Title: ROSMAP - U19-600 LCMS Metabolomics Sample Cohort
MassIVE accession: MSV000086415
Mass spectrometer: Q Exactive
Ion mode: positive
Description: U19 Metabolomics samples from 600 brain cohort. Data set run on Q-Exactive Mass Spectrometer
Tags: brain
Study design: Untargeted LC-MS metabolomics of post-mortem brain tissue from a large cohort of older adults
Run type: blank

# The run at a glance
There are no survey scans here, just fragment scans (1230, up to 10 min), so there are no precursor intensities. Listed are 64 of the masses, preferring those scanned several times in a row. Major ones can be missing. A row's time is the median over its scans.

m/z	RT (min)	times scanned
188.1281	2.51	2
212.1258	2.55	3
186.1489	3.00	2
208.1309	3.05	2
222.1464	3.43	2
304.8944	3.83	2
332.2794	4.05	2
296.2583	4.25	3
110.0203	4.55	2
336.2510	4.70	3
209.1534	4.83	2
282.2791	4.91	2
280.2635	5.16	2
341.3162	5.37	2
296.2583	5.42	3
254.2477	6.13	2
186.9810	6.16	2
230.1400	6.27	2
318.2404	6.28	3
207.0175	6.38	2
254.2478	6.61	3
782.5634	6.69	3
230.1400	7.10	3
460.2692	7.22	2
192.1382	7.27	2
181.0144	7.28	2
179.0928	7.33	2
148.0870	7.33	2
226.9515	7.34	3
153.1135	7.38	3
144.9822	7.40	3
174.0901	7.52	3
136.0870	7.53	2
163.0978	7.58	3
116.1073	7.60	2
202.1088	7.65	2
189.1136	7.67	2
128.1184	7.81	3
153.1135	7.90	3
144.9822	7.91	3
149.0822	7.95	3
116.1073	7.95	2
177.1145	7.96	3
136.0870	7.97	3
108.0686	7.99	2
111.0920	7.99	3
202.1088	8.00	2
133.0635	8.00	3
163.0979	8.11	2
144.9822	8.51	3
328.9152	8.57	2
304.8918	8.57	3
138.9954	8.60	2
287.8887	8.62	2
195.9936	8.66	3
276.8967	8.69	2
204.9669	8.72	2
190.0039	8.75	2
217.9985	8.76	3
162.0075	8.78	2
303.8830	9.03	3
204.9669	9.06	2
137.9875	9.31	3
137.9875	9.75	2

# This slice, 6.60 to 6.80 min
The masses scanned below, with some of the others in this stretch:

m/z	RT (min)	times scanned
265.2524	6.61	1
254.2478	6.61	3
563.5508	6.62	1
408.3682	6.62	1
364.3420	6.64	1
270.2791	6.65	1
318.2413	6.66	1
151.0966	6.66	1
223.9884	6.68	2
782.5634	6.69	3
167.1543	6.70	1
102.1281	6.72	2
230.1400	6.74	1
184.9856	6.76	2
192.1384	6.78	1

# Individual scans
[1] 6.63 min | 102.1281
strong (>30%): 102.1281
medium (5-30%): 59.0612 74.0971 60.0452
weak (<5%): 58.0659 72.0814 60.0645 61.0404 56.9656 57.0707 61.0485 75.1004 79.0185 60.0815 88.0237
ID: Precursor loses C2H4 to 74.0971. Fragment formulas: 74.0971 C4H12N+, 72.0814 C4H10N+, 58.0659 C3H8N+, 57.0707 C4H9+. The ion is C6H16N+.

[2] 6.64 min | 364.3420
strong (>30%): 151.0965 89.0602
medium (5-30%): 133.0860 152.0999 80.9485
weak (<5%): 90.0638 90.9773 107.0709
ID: Tentatively 2-[2-(2-tetradecoxyethoxy)ethoxy]ethanol, CCCCCCCCCCCCCCOCCOCCOCCO or a related isomer (C20H42O4, [M+NH4]+). (p = 0.58) Likely class: Organooxygen compounds.

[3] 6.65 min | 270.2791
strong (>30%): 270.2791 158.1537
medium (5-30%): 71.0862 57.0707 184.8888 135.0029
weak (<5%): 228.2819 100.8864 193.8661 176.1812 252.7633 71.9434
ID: The ion is C17H36NO+. This scan alone may not settle the call. (p = 0.92).
Possible structures for C17H35NO [M+H]+ (probability):
  N-dodecylpentanamide, CCCCCCCCCCCCNC(=O)CCCC 0.11
  Capsi-amide, CC(=O)NCCCCCCCCCCCCC(C)C 0.08
  7-methyl-N-octyloctanamide, CCCCCCCCNC(=O)CCCCCC(C)C 0.05
  N-Methyl hexadecanamide, CCCCCCCCCCCCCCCC(=O)NC 0.04
  not listed 0.72

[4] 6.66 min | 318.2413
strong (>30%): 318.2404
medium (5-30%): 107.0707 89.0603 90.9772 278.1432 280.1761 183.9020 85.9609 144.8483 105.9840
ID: Tentative composition C18H33NNaO2+. This ion alone may not settle the call.

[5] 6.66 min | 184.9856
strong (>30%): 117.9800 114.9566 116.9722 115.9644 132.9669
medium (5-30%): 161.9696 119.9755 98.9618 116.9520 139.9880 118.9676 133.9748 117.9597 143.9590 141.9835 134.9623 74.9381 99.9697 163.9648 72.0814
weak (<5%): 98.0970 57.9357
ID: Likely inorganic or metal-containing ion. This scan alone may not settle the call. (p = 0.78)

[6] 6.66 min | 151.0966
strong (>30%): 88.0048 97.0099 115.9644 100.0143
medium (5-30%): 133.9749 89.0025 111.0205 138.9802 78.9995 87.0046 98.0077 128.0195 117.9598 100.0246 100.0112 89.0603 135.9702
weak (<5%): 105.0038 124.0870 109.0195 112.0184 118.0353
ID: Tentative composition C6H15O4+. Some main peaks are unassigned, so the spectrum may be mixed.

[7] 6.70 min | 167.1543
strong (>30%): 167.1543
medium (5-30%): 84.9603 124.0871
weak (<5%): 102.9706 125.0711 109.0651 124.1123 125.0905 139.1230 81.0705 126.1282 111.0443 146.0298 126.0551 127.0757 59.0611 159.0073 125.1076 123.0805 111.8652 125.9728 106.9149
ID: Likely inorganic or metal-containing ion. This scan alone may not settle the call. (p = 0.78)

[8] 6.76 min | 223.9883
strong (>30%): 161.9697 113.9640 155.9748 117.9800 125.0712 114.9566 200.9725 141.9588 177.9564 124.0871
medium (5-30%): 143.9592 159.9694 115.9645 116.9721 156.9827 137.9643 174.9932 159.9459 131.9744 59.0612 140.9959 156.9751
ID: Likely inorganic or metal-containing ion. (p = 0.80)

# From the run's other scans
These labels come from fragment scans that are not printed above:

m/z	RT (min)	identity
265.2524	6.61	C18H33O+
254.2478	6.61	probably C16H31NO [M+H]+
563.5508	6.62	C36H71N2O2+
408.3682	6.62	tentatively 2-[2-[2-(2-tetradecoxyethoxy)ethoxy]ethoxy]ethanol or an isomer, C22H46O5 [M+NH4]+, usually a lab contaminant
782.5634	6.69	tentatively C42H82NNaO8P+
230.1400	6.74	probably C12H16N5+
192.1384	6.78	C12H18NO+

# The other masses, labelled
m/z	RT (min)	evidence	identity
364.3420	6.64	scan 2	tentatively 2-[2-(2-tetradecoxyethoxy)ethoxy]ethanol or an isomer, C20H42O4 [M+NH4]+, usually a lab contaminant
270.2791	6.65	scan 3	probably C17H36NO+
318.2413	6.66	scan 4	tentatively C18H33NNaO2+
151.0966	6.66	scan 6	tentatively C6H15O4+ (the spectrum may be mixed)
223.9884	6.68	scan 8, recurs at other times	probably an inorganic or metal-containing ion (perhaps background, or a peak's tail)
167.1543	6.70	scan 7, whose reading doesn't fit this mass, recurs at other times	unknown (perhaps background, or a peak's tail)
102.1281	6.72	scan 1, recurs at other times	probably C6H16N+ (perhaps background, or a peak's tail)
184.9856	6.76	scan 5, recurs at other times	probably an inorganic or metal-containing ion (perhaps background, or a peak's tail)